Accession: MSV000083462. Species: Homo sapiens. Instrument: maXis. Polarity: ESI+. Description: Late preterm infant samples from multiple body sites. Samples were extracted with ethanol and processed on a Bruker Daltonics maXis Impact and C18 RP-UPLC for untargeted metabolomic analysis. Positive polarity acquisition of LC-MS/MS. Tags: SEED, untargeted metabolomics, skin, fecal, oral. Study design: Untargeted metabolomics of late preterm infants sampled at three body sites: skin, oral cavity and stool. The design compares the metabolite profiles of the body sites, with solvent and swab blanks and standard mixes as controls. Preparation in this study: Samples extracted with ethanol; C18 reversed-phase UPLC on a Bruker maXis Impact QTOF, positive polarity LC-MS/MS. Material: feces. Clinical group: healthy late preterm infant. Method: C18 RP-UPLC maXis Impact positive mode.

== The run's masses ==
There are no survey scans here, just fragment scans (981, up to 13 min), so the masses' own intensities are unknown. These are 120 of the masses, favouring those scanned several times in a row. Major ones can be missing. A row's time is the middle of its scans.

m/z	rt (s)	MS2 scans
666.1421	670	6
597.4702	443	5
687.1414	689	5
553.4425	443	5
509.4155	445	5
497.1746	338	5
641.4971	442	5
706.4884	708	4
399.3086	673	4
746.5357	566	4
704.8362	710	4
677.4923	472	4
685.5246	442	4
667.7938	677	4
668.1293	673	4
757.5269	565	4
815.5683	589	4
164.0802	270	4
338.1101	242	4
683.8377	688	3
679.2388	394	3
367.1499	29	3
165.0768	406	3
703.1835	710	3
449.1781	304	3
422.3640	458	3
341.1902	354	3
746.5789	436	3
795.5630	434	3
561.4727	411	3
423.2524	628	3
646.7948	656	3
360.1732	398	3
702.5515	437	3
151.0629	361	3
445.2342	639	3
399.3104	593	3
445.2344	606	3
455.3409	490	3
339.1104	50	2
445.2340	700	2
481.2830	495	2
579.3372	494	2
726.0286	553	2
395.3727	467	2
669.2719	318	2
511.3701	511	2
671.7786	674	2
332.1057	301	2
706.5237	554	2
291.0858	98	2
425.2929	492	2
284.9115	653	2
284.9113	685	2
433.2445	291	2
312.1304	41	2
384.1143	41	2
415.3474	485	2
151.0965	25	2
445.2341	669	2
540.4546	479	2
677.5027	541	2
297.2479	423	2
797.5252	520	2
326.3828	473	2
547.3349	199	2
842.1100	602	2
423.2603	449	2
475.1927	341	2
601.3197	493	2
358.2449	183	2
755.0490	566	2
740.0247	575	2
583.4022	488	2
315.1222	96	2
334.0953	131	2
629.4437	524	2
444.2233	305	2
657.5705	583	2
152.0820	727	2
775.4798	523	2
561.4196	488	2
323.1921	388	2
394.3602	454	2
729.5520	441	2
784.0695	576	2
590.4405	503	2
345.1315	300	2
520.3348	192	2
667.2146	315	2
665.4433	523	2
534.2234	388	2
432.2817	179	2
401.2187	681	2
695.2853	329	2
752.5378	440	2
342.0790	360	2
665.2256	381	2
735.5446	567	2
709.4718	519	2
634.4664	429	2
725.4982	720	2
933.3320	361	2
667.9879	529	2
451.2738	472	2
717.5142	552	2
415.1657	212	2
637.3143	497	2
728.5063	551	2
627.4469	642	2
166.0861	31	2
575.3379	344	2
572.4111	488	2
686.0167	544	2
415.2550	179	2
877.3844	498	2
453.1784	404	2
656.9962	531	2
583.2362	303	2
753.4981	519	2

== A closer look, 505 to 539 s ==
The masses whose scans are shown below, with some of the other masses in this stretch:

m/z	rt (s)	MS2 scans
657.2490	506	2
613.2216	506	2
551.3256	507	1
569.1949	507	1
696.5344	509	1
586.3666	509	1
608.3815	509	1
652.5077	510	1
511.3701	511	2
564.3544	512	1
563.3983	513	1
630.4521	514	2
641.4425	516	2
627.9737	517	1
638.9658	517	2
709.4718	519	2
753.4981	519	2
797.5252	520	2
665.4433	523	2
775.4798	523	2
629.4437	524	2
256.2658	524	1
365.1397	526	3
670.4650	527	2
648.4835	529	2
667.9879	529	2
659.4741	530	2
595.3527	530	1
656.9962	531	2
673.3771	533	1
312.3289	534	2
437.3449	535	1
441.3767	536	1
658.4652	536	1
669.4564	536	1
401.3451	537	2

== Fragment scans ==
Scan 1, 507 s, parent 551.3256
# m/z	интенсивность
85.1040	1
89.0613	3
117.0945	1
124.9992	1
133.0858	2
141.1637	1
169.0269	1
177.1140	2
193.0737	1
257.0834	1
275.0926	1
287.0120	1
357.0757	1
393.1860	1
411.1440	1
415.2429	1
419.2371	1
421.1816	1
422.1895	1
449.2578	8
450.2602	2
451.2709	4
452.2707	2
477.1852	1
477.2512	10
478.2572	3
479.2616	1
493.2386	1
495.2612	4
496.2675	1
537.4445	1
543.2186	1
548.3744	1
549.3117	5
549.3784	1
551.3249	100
Likely formula C33H43FN2O4 ([M+H]+, ion C33H44FN2O4+). This scan alone may not settle the call. (p = 0.70).
Peaks:
  551.3249: C33H44FN2O4+ (precursor)
  495.2612: C29H36FN2O4+ (C4H8 lost)
  477.2512: C29H34FN2O3+ (C4H10O lost)
  421.1816: C26H26FO4+
  257.0834: C15H13O4+
  169.0269: C6H5N2O4+
  141.1637: C10H21+
Chance of each structure for C33H43FN2O4 [M+H]+:
  27% Cc1nc2c(cc(C3CCC(C)(C)CC3)n2C)c(-c2cc(F)c3c(c2C)CCCO3)c1C(OC(C)(C)C)C(=O)O
  73% other

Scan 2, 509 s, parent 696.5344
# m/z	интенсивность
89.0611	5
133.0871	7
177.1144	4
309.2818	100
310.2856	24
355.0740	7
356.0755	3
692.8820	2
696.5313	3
Tentatively CCCCCCCCC=CCCCCCCCC(=O)OCCOCCOCCOCCOCCOCCOCCOCCOCCO or a related isomer (C36H70O11, [M+NH4]+). (p = 0.55).
Peaks:
  696.5313: C36H74NO11+ (precursor)
  309.2818: C20H37O2+
  133.0871: C6H13O3+
  89.0611: C4H9O2+

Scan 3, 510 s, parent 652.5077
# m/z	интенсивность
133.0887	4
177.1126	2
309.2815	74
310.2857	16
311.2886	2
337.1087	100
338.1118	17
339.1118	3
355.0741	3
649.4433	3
Composition C34H70NO10+; not identified further.

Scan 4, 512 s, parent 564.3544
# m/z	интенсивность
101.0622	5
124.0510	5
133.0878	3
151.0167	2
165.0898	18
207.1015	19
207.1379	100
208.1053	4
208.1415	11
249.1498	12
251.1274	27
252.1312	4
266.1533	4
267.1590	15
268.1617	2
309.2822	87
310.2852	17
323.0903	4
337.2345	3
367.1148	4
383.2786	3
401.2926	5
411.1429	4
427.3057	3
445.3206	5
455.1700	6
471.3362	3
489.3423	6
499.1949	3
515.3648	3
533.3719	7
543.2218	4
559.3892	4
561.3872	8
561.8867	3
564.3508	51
Ranked ion formulas (unconfirmed): C31H50NO8+, score 0.31. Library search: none.

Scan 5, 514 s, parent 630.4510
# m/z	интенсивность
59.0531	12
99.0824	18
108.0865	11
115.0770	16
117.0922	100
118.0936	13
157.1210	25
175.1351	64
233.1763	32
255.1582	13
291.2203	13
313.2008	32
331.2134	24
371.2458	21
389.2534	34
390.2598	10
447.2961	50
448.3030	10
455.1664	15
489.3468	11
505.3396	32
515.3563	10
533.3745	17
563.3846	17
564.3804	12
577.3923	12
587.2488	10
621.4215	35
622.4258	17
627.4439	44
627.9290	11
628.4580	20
Ion formula probably C32H65NNaO9+. Another ion of the same compound would help confirm this. (p = 0.61).
Peaks:
  533.3745: C28H53O9+
  515.3563: C26H52NaO8+
  371.2458: C18H36NaO6+
  233.1763: C12H25O4+
  175.1351: C9H19O3+
  157.1210: C9H17O2+
  117.0922: C6H13O2+
  115.0770: C6H11O2+
  99.0824: C6H11O+

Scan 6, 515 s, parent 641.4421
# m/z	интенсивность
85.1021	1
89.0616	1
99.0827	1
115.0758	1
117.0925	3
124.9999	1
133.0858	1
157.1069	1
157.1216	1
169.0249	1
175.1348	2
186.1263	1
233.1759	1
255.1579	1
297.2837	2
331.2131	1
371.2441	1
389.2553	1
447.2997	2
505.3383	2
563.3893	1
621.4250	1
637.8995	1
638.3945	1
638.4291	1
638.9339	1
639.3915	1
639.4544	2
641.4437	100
Mass differences fit C6H6 to 563.3893. By mass alone: 89.0616 C4H9O2+, 85.1021 C6H13+. No formula scored well. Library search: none.

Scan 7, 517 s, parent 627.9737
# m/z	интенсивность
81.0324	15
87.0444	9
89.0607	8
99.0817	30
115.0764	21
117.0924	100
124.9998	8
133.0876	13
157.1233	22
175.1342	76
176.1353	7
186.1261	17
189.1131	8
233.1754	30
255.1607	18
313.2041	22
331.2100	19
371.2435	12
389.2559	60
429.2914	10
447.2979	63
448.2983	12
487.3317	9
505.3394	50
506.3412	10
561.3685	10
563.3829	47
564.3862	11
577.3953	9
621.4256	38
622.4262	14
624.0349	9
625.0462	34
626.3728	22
By mass alone: 89.0607 C4H9O2+, 87.0444 C4H7O2+. No formula scored well. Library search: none.

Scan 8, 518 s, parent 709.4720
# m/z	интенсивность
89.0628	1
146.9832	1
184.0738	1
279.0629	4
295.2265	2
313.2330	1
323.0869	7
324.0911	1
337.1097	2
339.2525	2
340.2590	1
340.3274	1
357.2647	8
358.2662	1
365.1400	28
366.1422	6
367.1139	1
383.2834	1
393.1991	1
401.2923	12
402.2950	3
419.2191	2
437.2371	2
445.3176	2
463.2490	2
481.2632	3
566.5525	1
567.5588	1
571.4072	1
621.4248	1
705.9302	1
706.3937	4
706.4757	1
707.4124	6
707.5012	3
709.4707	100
Ranked ion formulas (unconfirmed): C43H65O8+, score 0.17. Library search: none.

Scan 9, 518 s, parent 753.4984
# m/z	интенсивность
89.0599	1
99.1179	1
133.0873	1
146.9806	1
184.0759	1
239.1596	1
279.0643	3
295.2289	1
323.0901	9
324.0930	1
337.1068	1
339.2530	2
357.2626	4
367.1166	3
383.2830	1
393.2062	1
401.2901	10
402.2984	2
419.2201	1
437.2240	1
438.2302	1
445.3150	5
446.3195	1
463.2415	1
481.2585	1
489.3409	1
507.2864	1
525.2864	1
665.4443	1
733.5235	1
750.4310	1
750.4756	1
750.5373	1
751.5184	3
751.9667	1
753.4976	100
By mass alone: 99.1179 C7H15+, 89.0599 C4H9O2+. No formula scored well. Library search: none.

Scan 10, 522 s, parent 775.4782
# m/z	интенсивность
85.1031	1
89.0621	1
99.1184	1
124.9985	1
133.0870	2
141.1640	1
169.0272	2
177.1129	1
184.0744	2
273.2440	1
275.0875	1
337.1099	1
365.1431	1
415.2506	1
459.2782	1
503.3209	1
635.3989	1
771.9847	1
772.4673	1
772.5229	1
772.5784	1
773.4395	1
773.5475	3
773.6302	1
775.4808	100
By mass alone: 141.1640 C10H21+, 99.1184 C7H15+, 85.1031 C6H13+. No formula scored well. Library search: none.

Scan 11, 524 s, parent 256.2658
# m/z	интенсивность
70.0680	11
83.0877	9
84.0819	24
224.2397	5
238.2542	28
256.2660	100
Ion formula probably C16H34NO+. (p = 0.71).
Peaks:
  256.2660: C16H34NO+ (precursor)
  238.2542: C16H32N+ (H2O lost)
  224.2397: C15H30N+ (CH4O lost)
  84.0819: C5H10N+

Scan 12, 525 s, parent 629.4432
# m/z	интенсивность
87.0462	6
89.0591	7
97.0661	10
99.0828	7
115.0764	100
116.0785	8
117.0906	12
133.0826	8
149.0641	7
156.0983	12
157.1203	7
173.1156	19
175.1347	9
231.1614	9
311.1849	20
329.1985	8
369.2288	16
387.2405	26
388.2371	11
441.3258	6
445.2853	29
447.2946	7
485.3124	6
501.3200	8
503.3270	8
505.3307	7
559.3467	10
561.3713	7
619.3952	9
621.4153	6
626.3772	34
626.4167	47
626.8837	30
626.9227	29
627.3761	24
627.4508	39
By mass alone: 89.0591 C4H9O2+, 87.0462 C4H7O2+. No formula scored well. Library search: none.

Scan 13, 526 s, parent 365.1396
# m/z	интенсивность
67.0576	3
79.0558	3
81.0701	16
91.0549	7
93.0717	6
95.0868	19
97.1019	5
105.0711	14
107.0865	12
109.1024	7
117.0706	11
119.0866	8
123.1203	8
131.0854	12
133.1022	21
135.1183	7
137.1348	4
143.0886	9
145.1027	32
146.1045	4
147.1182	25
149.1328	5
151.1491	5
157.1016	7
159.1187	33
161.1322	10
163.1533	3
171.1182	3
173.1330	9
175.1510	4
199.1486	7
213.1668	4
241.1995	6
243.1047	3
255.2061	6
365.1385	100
Ion formula probably C22H21O5+. (p = 0.64).
Peaks:
  365.1385: C22H21O5+ (precursor)
  243.1047: C15H15O3+
  171.1182: C13H15+
  159.1187: C12H15+
  157.1016: C12H13+
  147.1182: C11H15+
  145.1027: C11H13+
  135.1183: C10H15+
  133.1022: C10H13+
  131.0854: C10H11+
  119.0866: C9H11+
  117.0706: C9H9+
  109.1024: C8H13+
  107.0865: C8H11+
  105.0711: C8H9+
  97.1019: C7H13+
  95.0868: C7H11+
  93.0717: C7H9+
  91.0549: C7H7+
  81.0701: C6H9+
  79.0558: C6H7+

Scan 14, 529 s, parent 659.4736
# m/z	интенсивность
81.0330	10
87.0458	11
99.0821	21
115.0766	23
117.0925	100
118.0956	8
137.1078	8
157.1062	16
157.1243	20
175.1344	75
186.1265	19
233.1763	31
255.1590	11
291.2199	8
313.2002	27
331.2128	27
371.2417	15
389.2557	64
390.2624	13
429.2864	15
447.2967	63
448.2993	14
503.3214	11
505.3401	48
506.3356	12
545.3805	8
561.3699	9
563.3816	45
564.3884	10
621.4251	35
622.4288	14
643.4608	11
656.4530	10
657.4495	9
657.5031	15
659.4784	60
By mass alone: 87.0458 C4H7O2+. Ranked ion formulas (unconfirmed): C36H67O10+, score 0.20. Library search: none.

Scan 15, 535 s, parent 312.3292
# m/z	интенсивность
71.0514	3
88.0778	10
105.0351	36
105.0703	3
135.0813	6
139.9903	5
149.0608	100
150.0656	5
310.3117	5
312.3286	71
Composition C20H42NO+; not identified further. This scan alone may not settle the call. Much of the strong signal is not assigned to this ion.

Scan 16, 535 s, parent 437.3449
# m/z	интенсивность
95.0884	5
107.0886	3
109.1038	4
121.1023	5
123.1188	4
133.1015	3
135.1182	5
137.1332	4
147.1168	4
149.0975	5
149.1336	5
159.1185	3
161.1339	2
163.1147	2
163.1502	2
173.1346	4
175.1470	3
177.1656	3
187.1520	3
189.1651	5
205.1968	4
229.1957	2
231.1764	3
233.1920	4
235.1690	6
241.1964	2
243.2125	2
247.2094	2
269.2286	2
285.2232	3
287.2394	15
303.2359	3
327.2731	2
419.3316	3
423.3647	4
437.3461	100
Ion formula probably C30H45O2+. (p = 0.80).
Peaks:
  437.3461: C30H45O2+ (precursor)
  419.3316: C30H43O+ (H2O lost)
  327.2731: C23H35O+
  303.2359: C20H31O2+
  287.2394: C20H31O+
  285.2232: C20H29O+
  269.2286: C20H29+
  243.2125: C18H27+
  241.1964: C18H25+
  235.1690: C15H23O2+
  233.1920: C16H25O+
  231.1764: C16H23O+
  229.1957: C17H25+
  205.1968: C15H25+
  189.1651: C14H21+
  177.1656: C13H21+
  175.1470: C13H19+
  173.1346: C13H17+
  163.1502: C12H19+
  161.1339: C12H17+
  159.1185: C12H15+
  149.1336: C11H17+
  149.0975: C10H13O+
  147.1168: C11H15+
  137.1332: C10H17+
  135.1182: C10H15+
  133.1015: C10H13+
  123.1188: C9H15+
  121.1023: C9H13+

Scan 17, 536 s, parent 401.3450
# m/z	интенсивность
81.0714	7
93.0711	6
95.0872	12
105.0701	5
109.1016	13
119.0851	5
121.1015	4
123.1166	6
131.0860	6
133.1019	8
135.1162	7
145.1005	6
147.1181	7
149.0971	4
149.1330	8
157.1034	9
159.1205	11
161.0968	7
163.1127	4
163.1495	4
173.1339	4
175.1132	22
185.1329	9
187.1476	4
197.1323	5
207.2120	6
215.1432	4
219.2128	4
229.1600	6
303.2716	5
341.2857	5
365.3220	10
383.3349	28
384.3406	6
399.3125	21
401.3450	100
Likely formula C27H44O2 ([M+H]+, ion C27H45O2+). (p = 0.79). Class: Steroids and steroid derivatives. This scan alone may not settle the call.
Peaks:
  401.3450: C27H45O2+ (precursor)
  383.3349: C27H43O+ (H2O lost)
  365.3220: C27H41+ (2 H2O lost)
  341.2857: C24H37O+ (C3H8O lost)
  303.2716: C21H35O+ (C6H10O lost)
  229.1600: C16H21O+
  219.2128: C16H27+
  215.1432: C15H19O+
  207.2120: C15H27+
  197.1323: C15H17+
  187.1476: C14H19+
  185.1329: C14H17+
  175.1132: C12H15O+
  173.1339: C13H17+
  163.1495: C12H19+
  163.1127: C11H15O+
  161.0968: C11H13O+
  157.1034: C12H13+
  149.1330: C11H17+
  149.0971: C10H13O+
  147.1181: C11H15+
  145.1005: C11H13+
  135.1162: C10H15+
  133.1019: C10H13+
  131.0860: C10H11+
  123.1166: C9H15+
  121.1015: C9H13+
  119.0851: C9H11+
  109.1016: C8H13+
  105.0701: C8H9+
  95.0872: C7H11+
  93.0711: C7H9+
  81.0714: C6H9+
Chance of each structure for C27H44O2 [M+H]+:
  38% 7-Oxocholesterol, CC(C)CCCC(C)C1CCC2C3C(=O)C=C4CC(O)CCC4(C)C3CCC12C
  7% CC(C)CCCC(C)C1CCC2C3C(=O)C=C4CCCC(O)C4(C)C3CCC12C
  7% alfacalcidol, C=C1C(=CC=C2CCCC3(C)C2CCC3C(C)CCCC(C)C)CC(O)CC1O
  6% CCCCCCCCC1CCC2C3C(=O)C=C4CC(O)CCC4(C)C3CCC12C
  42% other

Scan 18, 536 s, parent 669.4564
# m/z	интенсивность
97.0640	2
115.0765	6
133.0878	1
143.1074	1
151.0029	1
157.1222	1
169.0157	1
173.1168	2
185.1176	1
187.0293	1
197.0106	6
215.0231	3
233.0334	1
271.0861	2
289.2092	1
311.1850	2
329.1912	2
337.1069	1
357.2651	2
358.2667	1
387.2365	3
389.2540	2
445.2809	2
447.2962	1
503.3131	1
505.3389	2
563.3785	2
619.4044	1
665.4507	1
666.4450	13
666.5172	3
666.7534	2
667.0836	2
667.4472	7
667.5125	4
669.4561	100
Ion formula probably C35H67NaO8P+. Another ion of the same compound would help confirm this.

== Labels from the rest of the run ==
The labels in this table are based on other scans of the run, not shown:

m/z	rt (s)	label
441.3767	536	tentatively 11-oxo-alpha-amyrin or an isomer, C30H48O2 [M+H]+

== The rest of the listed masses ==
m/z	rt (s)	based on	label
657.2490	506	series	likely an ethoxylated polymer, in a series with steps of C2H4O
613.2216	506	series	likely an ethoxylated polymer, in a series with steps of C2H4O
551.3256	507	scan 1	probably C33H43FN2O4 [M+H]+
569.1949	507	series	likely an ethoxylated polymer, in a series with steps of C2H4O
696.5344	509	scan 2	tentatively CCCCCCCCC=CCCCCCCCC(=O)OCCOCCOCCOCCOCCOCCOCCOCCOCCO or an isomer, C36H70O11 [M+NH4]+, usually a lab contaminant
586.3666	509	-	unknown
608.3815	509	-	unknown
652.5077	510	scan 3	probably C34H70NO10+
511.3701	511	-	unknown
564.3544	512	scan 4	unknown
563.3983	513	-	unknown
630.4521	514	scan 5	tentatively C32H65NNaO9+
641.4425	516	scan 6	unknown
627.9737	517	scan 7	unknown
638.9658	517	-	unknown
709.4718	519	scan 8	unknown
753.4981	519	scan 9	unknown
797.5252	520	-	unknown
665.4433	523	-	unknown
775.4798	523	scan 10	unknown
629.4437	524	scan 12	unknown
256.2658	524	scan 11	tentatively C16H34NO+
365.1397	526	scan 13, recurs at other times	tentatively C22H21O5+ (perhaps background, or a peak's tail)
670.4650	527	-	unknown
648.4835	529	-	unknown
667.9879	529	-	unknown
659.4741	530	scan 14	unknown
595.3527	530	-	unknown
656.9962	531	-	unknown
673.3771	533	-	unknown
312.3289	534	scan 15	probably C20H42NO+ (the spectrum may be mixed)
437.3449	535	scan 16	tentatively C30H45O2+
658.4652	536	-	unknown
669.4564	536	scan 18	tentatively C35H67NaO8P+
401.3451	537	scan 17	probably C27H44O2 [M+H]+